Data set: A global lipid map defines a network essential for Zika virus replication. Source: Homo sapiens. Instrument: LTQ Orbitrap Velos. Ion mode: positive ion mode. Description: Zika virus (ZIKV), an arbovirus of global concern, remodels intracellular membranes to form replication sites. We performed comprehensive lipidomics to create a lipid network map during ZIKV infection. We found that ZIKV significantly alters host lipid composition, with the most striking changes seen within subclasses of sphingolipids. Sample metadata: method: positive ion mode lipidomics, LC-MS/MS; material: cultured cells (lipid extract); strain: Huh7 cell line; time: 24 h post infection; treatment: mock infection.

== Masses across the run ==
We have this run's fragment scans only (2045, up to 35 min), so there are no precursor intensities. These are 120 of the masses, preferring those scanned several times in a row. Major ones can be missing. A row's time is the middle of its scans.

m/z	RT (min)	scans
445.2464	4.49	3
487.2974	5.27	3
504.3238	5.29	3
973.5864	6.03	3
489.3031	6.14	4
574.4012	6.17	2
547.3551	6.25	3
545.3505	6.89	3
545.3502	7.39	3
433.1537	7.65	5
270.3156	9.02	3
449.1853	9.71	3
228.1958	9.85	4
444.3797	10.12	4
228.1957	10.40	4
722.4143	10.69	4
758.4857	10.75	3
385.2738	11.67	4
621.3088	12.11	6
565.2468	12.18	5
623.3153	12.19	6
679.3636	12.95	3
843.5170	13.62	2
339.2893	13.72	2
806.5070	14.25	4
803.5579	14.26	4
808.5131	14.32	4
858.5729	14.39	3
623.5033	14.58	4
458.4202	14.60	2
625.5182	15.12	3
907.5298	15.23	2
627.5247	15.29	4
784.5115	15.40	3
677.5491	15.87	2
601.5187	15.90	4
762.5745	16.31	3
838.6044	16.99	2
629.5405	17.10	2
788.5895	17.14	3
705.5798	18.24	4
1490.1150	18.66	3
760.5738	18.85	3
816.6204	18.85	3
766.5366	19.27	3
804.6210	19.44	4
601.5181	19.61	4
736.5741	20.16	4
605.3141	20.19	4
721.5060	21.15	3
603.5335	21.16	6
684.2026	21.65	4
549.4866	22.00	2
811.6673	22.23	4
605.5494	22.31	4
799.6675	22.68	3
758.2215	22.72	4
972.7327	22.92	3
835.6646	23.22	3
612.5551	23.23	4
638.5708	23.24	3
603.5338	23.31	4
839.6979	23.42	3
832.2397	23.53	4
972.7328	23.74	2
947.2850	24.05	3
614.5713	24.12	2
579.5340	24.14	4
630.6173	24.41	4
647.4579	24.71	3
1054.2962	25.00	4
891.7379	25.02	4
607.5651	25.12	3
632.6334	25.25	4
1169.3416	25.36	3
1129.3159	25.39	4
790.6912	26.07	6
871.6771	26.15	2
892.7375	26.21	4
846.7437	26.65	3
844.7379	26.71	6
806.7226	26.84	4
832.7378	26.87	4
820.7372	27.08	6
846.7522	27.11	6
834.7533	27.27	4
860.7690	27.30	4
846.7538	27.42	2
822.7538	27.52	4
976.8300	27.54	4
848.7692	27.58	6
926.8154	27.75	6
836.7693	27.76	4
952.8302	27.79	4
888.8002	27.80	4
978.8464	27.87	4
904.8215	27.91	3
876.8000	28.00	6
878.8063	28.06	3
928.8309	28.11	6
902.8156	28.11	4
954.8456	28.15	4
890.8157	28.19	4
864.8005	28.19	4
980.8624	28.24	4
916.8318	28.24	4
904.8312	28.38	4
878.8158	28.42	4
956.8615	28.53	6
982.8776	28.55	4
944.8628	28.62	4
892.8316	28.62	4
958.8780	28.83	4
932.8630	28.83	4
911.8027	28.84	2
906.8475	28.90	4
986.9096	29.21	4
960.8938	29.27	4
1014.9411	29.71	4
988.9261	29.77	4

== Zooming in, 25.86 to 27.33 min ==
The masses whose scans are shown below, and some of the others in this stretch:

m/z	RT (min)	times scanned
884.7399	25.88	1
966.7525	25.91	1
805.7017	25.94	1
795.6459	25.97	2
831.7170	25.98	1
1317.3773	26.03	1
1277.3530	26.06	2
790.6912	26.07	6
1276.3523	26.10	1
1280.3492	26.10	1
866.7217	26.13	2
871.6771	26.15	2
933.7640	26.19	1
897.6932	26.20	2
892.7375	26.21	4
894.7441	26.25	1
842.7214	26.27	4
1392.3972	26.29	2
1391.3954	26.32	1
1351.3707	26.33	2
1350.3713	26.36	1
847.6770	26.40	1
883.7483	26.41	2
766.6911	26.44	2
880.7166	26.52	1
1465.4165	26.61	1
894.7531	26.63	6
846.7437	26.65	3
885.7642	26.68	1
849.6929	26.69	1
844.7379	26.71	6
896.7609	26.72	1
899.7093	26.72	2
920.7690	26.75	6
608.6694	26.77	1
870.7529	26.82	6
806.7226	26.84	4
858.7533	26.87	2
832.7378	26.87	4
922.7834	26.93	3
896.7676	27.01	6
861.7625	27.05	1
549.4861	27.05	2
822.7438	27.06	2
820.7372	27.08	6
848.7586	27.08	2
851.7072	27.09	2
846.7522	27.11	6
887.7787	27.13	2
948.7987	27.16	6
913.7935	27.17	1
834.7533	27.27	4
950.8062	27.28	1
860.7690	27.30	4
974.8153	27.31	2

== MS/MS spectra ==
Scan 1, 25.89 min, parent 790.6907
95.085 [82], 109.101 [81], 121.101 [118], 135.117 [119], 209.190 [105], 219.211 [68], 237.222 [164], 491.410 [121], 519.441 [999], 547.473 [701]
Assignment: triacylglycerol; TG 46:3; C49H88O6; [M+NH4]+.
Annotated peaks: 547.473 C35H63O4+; 519.441 C33H59O4+; 491.410 C31H55O4+; 237.222 C16H29O+; 219.211 C16H27+; 209.190 C14H25O+; 135.117 C10H15+; 121.101 C9H13+; 109.101 C8H13+; 95.085 C7H11+

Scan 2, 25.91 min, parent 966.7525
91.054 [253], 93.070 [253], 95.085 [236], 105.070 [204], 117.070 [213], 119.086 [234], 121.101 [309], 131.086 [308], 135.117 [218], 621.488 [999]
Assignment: [M+NH4]+ of TG 60:13, C63H96O6 (rule-based lipid annotation).
Annotated peaks: 621.488 C41H65O4+; 135.117 C10H15+; 131.086 C10H11+; 121.101 C9H13+; 119.086 C9H11+; 117.070 C9H9+; 105.070 C8H9+; 95.085 C7H11+; 93.070 C7H9+; 91.054 C7H7+

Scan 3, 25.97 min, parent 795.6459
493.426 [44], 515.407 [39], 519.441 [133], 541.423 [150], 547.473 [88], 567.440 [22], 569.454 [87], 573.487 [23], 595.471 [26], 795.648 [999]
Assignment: C49H88NaO6+; most likely C49H88O6 as [M+Na]+. No structure assigned. (p = 0.92). Likely class: Glycerolipids.
Annotated peaks: 795.648 C49H88NaO6+ precursor; 595.471 C37H64NaO4+; 567.440 C35H60NaO4+; 547.473 C35H63O4+; 519.441 C33H59O4+; 493.426 C31H57O4+

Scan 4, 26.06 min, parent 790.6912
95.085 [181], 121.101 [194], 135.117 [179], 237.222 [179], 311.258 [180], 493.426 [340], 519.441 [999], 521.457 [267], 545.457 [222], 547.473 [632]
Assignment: [M+NH4]+ of TG 46:3, C49H88O6 (rule-based lipid annotation). Sum composition; the individual chains are not resolved.
Annotated peaks: 547.473 C35H63O4+; 545.457 C35H61O4+; 521.457 C33H61O4+; 519.441 C33H59O4+; 493.426 C31H57O4+; 311.258 C19H35O3+; 237.222 C16H29O+; 135.117 C10H15+; 121.101 C9H13+; 95.085 C7H11+

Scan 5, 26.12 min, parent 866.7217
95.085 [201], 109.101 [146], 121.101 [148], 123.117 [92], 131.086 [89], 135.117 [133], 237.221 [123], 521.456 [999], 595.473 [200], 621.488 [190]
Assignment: [M+NH4]+ of TG 52:7, C55H92O6 (rule-based lipid annotation).
Annotated peaks: 621.488 C41H65O4+; 595.473 C39H63O4+; 521.456 C33H61O4+; 237.221 C16H29O+; 135.117 C10H15+; 131.086 C10H11+; 123.117 C9H15+; 121.101 C9H13+; 109.101 C8H13+; 95.085 C7H11+

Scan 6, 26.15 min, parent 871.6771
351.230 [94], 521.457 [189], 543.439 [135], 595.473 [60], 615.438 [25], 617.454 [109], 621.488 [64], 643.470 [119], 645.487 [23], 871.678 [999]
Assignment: Elutes with scan 5, and the two masses fit one molecule, C55H92O6, as [M+NH4]+ there and [M+Na]+ here. The ion is then C55H92NaO6+.
Annotated peaks: 871.678 C55H92NaO6+ precursor; 643.470 C41H64NaO4+; 615.438 C39H60NaO4+; 595.473 C39H63O4+; 521.457 C33H61O4+; 351.230 C22H32NaO2+

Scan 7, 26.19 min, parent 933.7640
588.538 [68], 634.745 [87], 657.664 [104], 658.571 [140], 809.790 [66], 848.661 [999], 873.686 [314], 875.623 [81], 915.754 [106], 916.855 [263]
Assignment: Ion formula C59H101N2O6+; adduct and structure open. This ion alone may not settle the call. (p = 0.97).
Annotated peaks: 915.754 C59H99N2O5+ loss of H2O; 873.686 C56H91NO6+•; 848.661 C53H88N2O6+•; 658.571 C46H74O2+•; 657.664 C44H85N2O+

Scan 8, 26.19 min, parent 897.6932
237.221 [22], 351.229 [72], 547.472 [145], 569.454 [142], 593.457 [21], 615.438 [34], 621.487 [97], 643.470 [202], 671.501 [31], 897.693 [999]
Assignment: C57H94NaO6+; most likely C57H94O6 as [M+Na]+. No structure assigned. (p = 0.94). Likely class: Glycerolipids.
Annotated peaks: 897.693 C57H94NaO6+ precursor; 615.438 C39H60NaO4+; 351.229 C22H32NaO2+; 237.221 C16H29O+

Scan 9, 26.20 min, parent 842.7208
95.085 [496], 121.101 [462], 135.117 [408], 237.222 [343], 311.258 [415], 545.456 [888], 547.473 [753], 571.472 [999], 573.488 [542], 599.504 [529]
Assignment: Level 3: TG 50:5 | C53H92O6 | [M+NH4]+.
Annotated peaks: 599.504 C39H67O4+; 573.488 C37H65O4+; 571.472 C37H63O4+; 547.473 C35H63O4+; 545.456 C35H61O4+; 311.258 C19H35O3+; 237.222 C16H29O+; 135.117 C10H15+; 121.101 C9H13+; 95.085 C7H11+

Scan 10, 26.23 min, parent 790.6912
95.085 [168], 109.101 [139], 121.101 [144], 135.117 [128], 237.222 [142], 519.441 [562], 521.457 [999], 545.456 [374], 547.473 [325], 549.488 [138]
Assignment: triacylglycerol; TG 46:3; C49H88O6; [M+NH4]+.
Annotated peaks: 549.488 C35H65O4+; 547.473 C35H63O4+; 545.456 C35H61O4+; 521.457 C33H61O4+; 519.441 C33H59O4+; 237.222 C16H29O+; 135.117 C10H15+; 121.101 C9H13+; 109.101 C8H13+; 95.085 C7H11+

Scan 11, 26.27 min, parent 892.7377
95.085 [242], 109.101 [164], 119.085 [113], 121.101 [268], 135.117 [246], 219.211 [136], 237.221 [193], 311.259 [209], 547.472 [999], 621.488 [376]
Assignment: Appears at about the same time as scan 8, and together they fit one molecule, C57H94O6, as [M+Na]+ there and [M+NH4]+ here. triacylglycerol; TG 54:8; C57H94O6; [M+NH4]+.
Annotated peaks: 621.488 C41H65O4+; 547.472 C35H63O4+; 311.259 C19H35O3+; 237.221 C16H29O+; 219.211 C16H27+; 135.117 C10H15+; 121.101 C9H13+; 119.085 C9H11+; 109.101 C8H13+; 95.085 C7H11+

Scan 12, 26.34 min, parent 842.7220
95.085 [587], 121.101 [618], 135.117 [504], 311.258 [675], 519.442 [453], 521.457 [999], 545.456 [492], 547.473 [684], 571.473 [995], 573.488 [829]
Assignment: triacylglycerol; TG 50:5; C53H92O6; [M+NH4]+. Only the total of carbons and double bonds is known.
Annotated peaks: 573.488 C37H65O4+; 571.473 C37H63O4+; 547.473 C35H63O4+; 545.456 C35H61O4+; 521.457 C33H61O4+; 519.442 C33H59O4+; 311.258 C19H35O3+; 135.117 C10H15+; 121.101 C9H13+; 95.085 C7H11+

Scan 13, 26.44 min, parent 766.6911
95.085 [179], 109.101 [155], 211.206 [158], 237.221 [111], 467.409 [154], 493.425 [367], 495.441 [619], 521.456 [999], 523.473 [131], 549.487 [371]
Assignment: Lipid: TG 44:1 (C47H88O6, [M+NH4]+). Only the total of carbons and double bonds is known.
Annotated peaks: 549.487 C35H65O4+; 523.473 C33H63O4+; 521.456 C33H61O4+; 495.441 C31H59O4+; 493.425 C31H57O4+; 467.409 C29H55O4+; 237.221 C16H29O+; 211.206 C14H27O+; 109.101 C8H13+; 95.085 C7H11+

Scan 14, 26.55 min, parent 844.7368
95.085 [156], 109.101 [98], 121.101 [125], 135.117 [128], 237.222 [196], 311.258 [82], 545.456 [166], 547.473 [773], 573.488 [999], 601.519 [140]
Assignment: triacylglycerol; TG 50:4; C53H94O6; [M+NH4]+. Sum composition; the individual chains are not resolved.
Annotated peaks: 601.519 C39H69O4+; 573.488 C37H65O4+; 547.473 C35H63O4+; 545.456 C35H61O4+; 311.258 C19H35O3+; 237.222 C16H29O+; 135.117 C10H15+; 121.101 C9H13+; 109.101 C8H13+; 95.085 C7H11+

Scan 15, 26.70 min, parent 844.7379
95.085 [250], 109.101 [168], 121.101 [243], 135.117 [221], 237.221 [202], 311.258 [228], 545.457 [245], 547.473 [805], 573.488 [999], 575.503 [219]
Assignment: Lipid: TG 50:4 (C53H94O6, [M+NH4]+). Only the total of carbons and double bonds is known.
Annotated peaks: 575.503 C37H67O4+; 573.488 C37H65O4+; 547.473 C35H63O4+; 545.457 C35H61O4+; 311.258 C19H35O3+; 237.221 C16H29O+; 135.117 C10H15+; 121.101 C9H13+; 109.101 C8H13+; 95.085 C7H11+

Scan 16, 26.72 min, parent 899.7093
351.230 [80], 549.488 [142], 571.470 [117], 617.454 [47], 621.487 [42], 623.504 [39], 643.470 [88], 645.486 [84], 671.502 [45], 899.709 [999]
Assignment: Tentative composition C57H96NaO6+.
Annotated peaks: 899.709 C57H96NaO6+ precursor; 671.502 C43H68NaO4+; 643.470 C41H64NaO4+; 623.504 C41H67O4+; 351.230 C22H32NaO2+

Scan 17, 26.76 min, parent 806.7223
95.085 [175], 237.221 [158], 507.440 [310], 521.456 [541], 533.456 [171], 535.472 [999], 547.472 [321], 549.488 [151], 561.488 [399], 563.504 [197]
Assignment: Level 3: TG 47:2 | C50H92O6 | [M+NH4]+.
Annotated peaks: 563.504 C36H67O4+; 561.488 C36H65O4+; 549.488 C35H65O4+; 547.472 C35H63O4+; 535.472 C34H63O4+; 533.456 C34H61O4+; 521.456 C33H61O4+; 507.440 C32H59O4+; 237.221 C16H29O+; 95.085 C7H11+

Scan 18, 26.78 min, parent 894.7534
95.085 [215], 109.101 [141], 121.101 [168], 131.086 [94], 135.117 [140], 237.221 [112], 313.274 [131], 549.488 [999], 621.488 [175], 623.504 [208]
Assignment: Lipid: TG 54:7 (C57H96O6, [M+NH4]+).
Annotated peaks: 623.504 C41H67O4+; 621.488 C41H65O4+; 549.488 C35H65O4+; 313.274 C19H37O3+; 237.221 C16H29O+; 135.117 C10H15+; 131.086 C10H11+; 121.101 C9H13+; 109.101 C8H13+; 95.085 C7H11+

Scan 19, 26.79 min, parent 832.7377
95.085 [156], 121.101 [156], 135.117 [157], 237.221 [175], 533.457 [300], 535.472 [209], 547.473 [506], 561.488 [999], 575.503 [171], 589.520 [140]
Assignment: Lipid: TG 49:3 (C52H94O6, [M+NH4]+). Sum composition; the individual chains are not resolved.
Annotated peaks: 589.520 C38H69O4+; 575.503 C37H67O4+; 561.488 C36H65O4+; 547.473 C35H63O4+; 535.472 C34H63O4+; 533.457 C34H61O4+; 237.221 C16H29O+; 135.117 C10H15+; 121.101 C9H13+; 95.085 C7H11+

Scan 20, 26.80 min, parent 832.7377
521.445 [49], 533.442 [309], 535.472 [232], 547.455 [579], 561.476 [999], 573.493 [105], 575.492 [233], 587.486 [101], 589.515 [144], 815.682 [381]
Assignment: Ion formula C52H98NO6+; adduct and structure open. (p = 1.00). Likely class: Glycerolipids.
Annotated peaks: 575.492 C36H65NO4+•; 561.476 C35H63NO4+•; 535.472 C34H63O4+; 533.442 C33H59NO4+•

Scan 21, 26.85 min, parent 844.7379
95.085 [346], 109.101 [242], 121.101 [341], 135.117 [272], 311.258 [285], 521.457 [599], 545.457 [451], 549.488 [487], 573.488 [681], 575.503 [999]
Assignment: triacylglycerol; TG 50:4; C53H94O6; [M+NH4]+.
Annotated peaks: 575.503 C37H67O4+; 573.488 C37H65O4+; 549.488 C35H65O4+; 545.457 C35H61O4+; 521.457 C33H61O4+; 311.258 C19H35O3+; 135.117 C10H15+; 121.101 C9H13+; 109.101 C8H13+; 95.085 C7H11+

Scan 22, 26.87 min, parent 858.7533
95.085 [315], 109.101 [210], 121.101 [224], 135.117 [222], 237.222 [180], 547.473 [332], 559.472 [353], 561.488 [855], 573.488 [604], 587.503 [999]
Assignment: triacylglycerol; TG 51:4; C54H96O6; [M+NH4]+.
Annotated peaks: 587.503 C38H67O4+; 573.488 C37H65O4+; 561.488 C36H65O4+; 559.472 C36H63O4+; 547.473 C35H63O4+; 237.222 C16H29O+; 135.117 C10H15+; 121.101 C9H13+; 109.101 C8H13+; 95.085 C7H11+

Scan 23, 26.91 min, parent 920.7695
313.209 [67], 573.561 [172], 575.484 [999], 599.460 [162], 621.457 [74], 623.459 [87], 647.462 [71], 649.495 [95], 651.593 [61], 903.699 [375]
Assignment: Tentative composition C59H102NO6+.
Annotated peaks: 651.593 C41H79O5+; 575.484 C40H63O2+; 573.561 C39H73O2+

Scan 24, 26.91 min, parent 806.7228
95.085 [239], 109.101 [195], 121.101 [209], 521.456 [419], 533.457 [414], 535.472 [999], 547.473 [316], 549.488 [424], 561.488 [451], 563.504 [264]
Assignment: Lipid: TG 47:2 (C50H92O6, [M+NH4]+).
Annotated peaks: 563.504 C36H67O4+; 561.488 C36H65O4+; 549.488 C35H65O4+; 547.473 C35H63O4+; 535.472 C34H63O4+; 533.457 C34H61O4+; 521.456 C33H61O4+; 121.101 C9H13+; 109.101 C8H13+; 95.085 C7H11+

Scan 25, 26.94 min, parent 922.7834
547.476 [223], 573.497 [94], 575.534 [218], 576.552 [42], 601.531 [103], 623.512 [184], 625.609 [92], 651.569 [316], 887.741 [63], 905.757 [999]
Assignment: Ion formula C59H104NO6+; adduct and structure open. (p = 0.90). Likely class: Glycerolipids.
Annotated peaks: 905.757 C59H101O6+ loss of NH3; 651.569 C44H75O3+; 623.512 C37H69NO6+•; 576.552 C41H70N+; 547.476 C38H61NO+•

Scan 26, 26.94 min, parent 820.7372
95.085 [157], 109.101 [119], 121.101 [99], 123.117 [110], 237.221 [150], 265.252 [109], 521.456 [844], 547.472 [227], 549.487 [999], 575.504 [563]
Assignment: triacylglycerol; TG 48:2; C51H94O6; [M+NH4]+.
Annotated peaks: 575.504 C37H67O4+; 549.487 C35H65O4+; 547.472 C35H63O4+; 521.456 C33H61O4+; 265.252 C18H33O+; 237.221 C16H29O+; 123.117 C9H15+; 121.101 C9H13+; 109.101 C8H13+; 95.085 C7H11+

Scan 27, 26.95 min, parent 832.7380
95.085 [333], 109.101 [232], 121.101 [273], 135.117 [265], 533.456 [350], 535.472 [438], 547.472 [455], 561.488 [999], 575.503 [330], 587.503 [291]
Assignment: Level 3: TG 49:3 | C52H94O6 | [M+NH4]+.
Annotated peaks: 587.503 C38H67O4+; 575.503 C37H67O4+; 561.488 C36H65O4+; 547.472 C35H63O4+; 535.472 C34H63O4+; 533.456 C34H61O4+; 135.117 C10H15+; 121.101 C9H13+; 109.101 C8H13+; 95.085 C7H11+

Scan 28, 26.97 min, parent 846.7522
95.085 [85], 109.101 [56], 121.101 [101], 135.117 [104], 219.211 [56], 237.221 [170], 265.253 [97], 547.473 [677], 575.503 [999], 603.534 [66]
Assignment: [M+NH4]+ of TG 50:3, C53H96O6 (rule-based lipid annotation).
Annotated peaks: 603.534 C39H71O4+; 575.503 C37H67O4+; 547.473 C35H63O4+; 265.253 C18H33O+; 237.221 C16H29O+; 219.211 C16H27+; 135.117 C10H15+; 121.101 C9H13+; 109.101 C8H13+; 95.085 C7H11+

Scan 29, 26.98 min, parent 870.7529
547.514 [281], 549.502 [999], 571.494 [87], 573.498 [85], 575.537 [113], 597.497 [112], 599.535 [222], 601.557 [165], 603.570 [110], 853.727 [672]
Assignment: C55H100NO6+; most likely C55H96O6 as [M+NH4]+. No structure assigned. (p = 1.00).
Annotated peaks: 853.727 C55H97O6+ loss of NH3; 603.570 C40H75O3+; 601.557 C40H73O3+; 571.494 C34H67O6+; 549.502 C39H65O+

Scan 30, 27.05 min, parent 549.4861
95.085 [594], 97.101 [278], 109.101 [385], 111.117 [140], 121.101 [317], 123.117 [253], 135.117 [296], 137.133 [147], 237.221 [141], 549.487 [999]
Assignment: Ion formula C35H65O4+; adduct and structure open. (p = 0.99). Likely class: Glycerolipids.
Annotated peaks: 549.487 C35H65O4+ precursor; 237.221 C16H29O+; 137.133 C10H17+; 135.117 C10H15+; 123.117 C9H15+; 121.101 C9H13+; 111.117 C8H15+; 109.101 C8H13+; 97.101 C7H13+; 95.085 C7H11+

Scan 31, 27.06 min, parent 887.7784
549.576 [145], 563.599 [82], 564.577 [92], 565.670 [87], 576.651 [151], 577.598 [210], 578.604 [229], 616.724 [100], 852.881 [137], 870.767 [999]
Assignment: Tentative composition C55H103N2O6+. This ion alone may not settle the call.

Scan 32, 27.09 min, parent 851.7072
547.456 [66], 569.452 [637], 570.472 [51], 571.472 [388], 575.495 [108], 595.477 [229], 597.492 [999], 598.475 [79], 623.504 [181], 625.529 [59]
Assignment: Appears at about the same time as scan 28, and the two masses fit one molecule, C53H96O6, as [M+NH4]+ there and [M+Na]+ here. So this ion is probably C53H96NaO6+.

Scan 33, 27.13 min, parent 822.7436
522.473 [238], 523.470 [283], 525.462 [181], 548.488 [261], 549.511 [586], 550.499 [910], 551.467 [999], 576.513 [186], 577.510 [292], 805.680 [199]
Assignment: Tentative composition C51H98NO6+. The selected precursor is its M+2 isotope peak. (p = 0.58)

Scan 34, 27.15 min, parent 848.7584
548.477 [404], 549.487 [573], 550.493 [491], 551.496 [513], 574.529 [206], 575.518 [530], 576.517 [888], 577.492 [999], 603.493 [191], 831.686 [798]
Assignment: Tentative composition C53H100NO6+. The selected precursor is its M+2 isotope peak.

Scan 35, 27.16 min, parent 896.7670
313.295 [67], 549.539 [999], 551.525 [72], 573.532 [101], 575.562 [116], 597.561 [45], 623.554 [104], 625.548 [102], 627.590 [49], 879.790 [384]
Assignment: Tentative composition C57H102NO6+.
Annotated peaks: 627.590 C39H79O5+; 597.561 C41H73O2+; 549.539 C40H69+

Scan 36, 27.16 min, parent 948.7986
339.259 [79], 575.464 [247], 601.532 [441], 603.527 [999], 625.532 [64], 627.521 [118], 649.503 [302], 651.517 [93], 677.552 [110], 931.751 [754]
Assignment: Tentative composition C61H106NO6+. This scan alone may not settle the call.

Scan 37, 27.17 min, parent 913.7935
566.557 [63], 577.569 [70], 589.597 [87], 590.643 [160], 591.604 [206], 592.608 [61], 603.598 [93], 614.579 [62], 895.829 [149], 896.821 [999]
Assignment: Ion formula C57H105N2O6+; adduct and structure open. This ion alone may not settle the call.

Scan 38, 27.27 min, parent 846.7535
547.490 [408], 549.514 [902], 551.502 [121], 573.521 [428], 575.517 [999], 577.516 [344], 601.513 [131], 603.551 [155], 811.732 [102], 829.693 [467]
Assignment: Tentative composition C53H100NO6+.

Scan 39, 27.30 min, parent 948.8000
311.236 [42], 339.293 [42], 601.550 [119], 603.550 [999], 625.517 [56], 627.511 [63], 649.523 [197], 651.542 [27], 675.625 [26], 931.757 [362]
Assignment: Tentative composition C61H106NO6+.
Annotated peaks: 625.517 C41H69O4+; 603.550 C43H71O+; 311.236 C22H31O+

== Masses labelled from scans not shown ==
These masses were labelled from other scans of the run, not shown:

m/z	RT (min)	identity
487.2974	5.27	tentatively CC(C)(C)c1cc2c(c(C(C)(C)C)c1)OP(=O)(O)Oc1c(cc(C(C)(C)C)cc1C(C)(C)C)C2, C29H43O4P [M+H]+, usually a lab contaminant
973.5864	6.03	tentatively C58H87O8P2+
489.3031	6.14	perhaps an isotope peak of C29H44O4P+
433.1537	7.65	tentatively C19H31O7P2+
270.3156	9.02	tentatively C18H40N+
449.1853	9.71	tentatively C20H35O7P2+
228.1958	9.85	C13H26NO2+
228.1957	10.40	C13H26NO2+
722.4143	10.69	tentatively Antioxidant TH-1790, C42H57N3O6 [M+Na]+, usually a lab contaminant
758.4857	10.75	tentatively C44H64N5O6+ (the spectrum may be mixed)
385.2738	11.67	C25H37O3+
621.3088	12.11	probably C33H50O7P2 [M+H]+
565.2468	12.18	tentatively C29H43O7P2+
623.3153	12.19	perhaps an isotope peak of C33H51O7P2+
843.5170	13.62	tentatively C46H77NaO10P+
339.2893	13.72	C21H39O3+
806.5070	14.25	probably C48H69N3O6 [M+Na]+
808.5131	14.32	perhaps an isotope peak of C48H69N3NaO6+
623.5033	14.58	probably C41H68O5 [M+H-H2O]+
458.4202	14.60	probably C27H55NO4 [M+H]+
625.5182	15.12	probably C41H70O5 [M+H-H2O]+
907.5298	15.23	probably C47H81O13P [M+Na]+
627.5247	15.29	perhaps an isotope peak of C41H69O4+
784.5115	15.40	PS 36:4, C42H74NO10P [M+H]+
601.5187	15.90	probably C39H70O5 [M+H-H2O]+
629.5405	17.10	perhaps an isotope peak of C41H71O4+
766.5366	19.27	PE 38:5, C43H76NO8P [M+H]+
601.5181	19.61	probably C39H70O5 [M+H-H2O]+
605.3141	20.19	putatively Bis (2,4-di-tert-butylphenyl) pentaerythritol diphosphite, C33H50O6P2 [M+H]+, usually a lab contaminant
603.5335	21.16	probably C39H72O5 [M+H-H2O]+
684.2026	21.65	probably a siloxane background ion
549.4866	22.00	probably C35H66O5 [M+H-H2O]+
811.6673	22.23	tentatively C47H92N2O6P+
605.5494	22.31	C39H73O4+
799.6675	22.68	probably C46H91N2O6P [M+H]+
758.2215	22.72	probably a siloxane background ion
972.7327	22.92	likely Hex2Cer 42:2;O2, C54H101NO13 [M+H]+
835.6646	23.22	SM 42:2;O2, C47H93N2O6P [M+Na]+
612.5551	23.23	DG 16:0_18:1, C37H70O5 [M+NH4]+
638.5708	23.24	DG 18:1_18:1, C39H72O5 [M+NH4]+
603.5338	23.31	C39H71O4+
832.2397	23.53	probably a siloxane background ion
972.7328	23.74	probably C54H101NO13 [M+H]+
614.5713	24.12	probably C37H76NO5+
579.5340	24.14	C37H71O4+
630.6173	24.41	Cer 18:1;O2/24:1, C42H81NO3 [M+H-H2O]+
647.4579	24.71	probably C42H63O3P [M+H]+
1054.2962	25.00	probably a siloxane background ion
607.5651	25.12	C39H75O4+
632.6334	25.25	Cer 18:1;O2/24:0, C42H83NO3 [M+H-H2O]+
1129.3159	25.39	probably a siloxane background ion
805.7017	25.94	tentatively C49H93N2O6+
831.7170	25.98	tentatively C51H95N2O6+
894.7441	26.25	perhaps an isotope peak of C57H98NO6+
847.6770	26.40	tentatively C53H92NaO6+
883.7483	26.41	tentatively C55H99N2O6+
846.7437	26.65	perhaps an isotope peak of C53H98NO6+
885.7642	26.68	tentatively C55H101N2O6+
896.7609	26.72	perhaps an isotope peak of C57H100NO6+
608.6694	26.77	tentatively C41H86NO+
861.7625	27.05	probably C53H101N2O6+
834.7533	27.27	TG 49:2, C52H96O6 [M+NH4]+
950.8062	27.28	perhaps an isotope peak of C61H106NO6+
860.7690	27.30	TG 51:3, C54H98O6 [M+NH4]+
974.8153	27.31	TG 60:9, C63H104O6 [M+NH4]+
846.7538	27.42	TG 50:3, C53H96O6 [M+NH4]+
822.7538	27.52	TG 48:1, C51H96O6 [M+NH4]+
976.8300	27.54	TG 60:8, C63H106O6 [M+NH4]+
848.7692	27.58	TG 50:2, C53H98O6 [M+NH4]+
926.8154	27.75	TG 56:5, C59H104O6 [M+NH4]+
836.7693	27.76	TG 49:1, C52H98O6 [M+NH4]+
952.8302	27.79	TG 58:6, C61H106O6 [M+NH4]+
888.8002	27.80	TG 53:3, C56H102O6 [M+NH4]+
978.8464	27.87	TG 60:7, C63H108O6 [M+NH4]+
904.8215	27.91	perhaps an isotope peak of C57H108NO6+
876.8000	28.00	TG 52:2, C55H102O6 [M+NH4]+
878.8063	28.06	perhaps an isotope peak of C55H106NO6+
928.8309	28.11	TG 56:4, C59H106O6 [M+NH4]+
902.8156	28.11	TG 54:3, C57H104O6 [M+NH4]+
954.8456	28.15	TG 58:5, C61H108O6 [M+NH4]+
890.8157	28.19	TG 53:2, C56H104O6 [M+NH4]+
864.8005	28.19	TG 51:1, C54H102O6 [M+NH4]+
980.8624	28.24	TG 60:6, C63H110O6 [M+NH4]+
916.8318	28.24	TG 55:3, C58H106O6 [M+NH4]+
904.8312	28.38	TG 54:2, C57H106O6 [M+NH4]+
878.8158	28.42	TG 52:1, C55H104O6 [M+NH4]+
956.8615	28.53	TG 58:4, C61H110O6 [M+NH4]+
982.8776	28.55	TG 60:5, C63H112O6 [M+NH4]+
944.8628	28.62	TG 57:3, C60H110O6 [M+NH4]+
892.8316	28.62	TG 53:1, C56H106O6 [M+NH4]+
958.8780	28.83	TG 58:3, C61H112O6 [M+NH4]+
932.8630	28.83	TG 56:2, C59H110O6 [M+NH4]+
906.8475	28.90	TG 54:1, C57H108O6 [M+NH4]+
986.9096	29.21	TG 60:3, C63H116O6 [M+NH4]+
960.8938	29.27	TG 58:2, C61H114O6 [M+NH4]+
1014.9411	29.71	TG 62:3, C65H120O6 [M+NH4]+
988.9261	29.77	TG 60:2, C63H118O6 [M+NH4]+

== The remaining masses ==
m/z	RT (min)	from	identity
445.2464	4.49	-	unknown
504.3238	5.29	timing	probably [M+NH4]+ of the molecule that gives 487.2974 (C29H43O4P), usually a lab contaminant
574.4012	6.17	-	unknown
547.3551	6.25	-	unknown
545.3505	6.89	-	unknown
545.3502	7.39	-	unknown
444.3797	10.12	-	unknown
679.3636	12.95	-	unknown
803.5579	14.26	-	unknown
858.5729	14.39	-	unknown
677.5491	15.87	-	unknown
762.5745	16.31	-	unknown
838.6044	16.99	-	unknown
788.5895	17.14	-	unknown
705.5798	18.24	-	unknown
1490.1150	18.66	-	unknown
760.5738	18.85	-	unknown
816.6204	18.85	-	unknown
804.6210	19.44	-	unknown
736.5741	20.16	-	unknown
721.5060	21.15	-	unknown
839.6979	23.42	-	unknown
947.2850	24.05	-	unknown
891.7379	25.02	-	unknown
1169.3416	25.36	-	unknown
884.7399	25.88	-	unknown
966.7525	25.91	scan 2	TG 60:13, C63H96O6 [M+NH4]+
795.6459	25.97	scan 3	probably C49H88O6 [M+Na]+
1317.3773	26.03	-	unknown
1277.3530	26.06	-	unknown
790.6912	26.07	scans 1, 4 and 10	TG 46:3, C49H88O6 [M+NH4]+
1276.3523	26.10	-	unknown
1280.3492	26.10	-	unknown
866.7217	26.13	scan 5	TG 52:7, C55H92O6 [M+NH4]+
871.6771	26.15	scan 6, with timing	probably [M+Na]+ of the molecule that gives 866.7217 (TG 52:7)
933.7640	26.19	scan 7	probably C59H101N2O6+
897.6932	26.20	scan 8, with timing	probably [M+Na]+ of the molecule that gives 892.7375 (TG 54:8)
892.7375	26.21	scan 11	TG 54:8, C57H94O6 [M+NH4]+
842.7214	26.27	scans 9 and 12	TG 50:5, C53H92O6 [M+NH4]+
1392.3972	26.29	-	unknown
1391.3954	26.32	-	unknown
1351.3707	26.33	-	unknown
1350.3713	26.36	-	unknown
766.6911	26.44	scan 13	TG 44:1, C47H88O6 [M+NH4]+
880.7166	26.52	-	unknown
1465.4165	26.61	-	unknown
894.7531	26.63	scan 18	TG 54:7, C57H96O6 [M+NH4]+
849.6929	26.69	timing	probably [M+Na]+ of the molecule that gives 844.7379 (TG 50:4)
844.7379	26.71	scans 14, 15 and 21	TG 50:4, C53H94O6 [M+NH4]+
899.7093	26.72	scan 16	tentatively C57H96NaO6+
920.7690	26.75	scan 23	tentatively C59H102NO6+
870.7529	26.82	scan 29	probably C55H96O6 [M+NH4]+
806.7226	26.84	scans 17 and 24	TG 47:2, C50H92O6 [M+NH4]+
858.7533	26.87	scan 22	TG 51:4, C54H96O6 [M+NH4]+
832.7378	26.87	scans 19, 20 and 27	TG 49:3, C52H94O6 [M+NH4]+
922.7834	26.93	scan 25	C59H104NO6+
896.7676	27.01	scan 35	tentatively C57H102NO6+
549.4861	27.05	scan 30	C35H65O4+
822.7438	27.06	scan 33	perhaps an isotope peak of C51H98NO6+
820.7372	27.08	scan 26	TG 48:2, C51H94O6 [M+NH4]+
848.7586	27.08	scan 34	perhaps an isotope peak of C53H100NO6+
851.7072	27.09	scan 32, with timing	probably [M+Na]+ of the molecule that gives 846.7522 (TG 50:3)
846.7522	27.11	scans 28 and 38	TG 50:3, C53H96O6 [M+NH4]+
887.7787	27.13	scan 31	tentatively C55H103N2O6+
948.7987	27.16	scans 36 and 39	tentatively C61H106NO6+
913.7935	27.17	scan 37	probably C57H105N2O6+
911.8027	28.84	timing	probably [M+Na]+ of the molecule that gives 906.8475 (TG 54:1)

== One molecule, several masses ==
- At 5.27 min, 2 masses probably come from one molecule, tentatively CC(C)(C)c1cc2c(c(C(C)(C)C)c1)OP(=O)(O)Oc1c(cc(C(C)(C)C)cc1C(C)(C)C)C2 (C29H43O4P), usually a lab contaminant: 487.2974 [M+H]+ and 504.3238 [M+NH4]+.
- At 26.13 min, 2 masses probably come from one molecule, TG 52:7 (C55H92O6): 866.7217 [M+NH4]+ and 871.6771 [M+Na]+.
- At 26.21 min, 2 masses probably come from one molecule, TG 54:8 (C57H94O6): 892.7375 [M+NH4]+ and 897.6932 [M+Na]+.
- At 26.71 min, 2 masses probably come from one molecule, TG 50:4 (C53H94O6): 844.7379 [M+NH4]+ and 849.6929 [M+Na]+.
- At 27.11 min, 2 masses probably come from one molecule, TG 50:3 (C53H96O6): 846.7522 [M+NH4]+ and 851.7072 [M+Na]+.
- At 28.90 min, 2 masses probably come from one molecule, TG 54:1 (C57H108O6): 906.8475 [M+NH4]+ and 911.8027 [M+Na]+.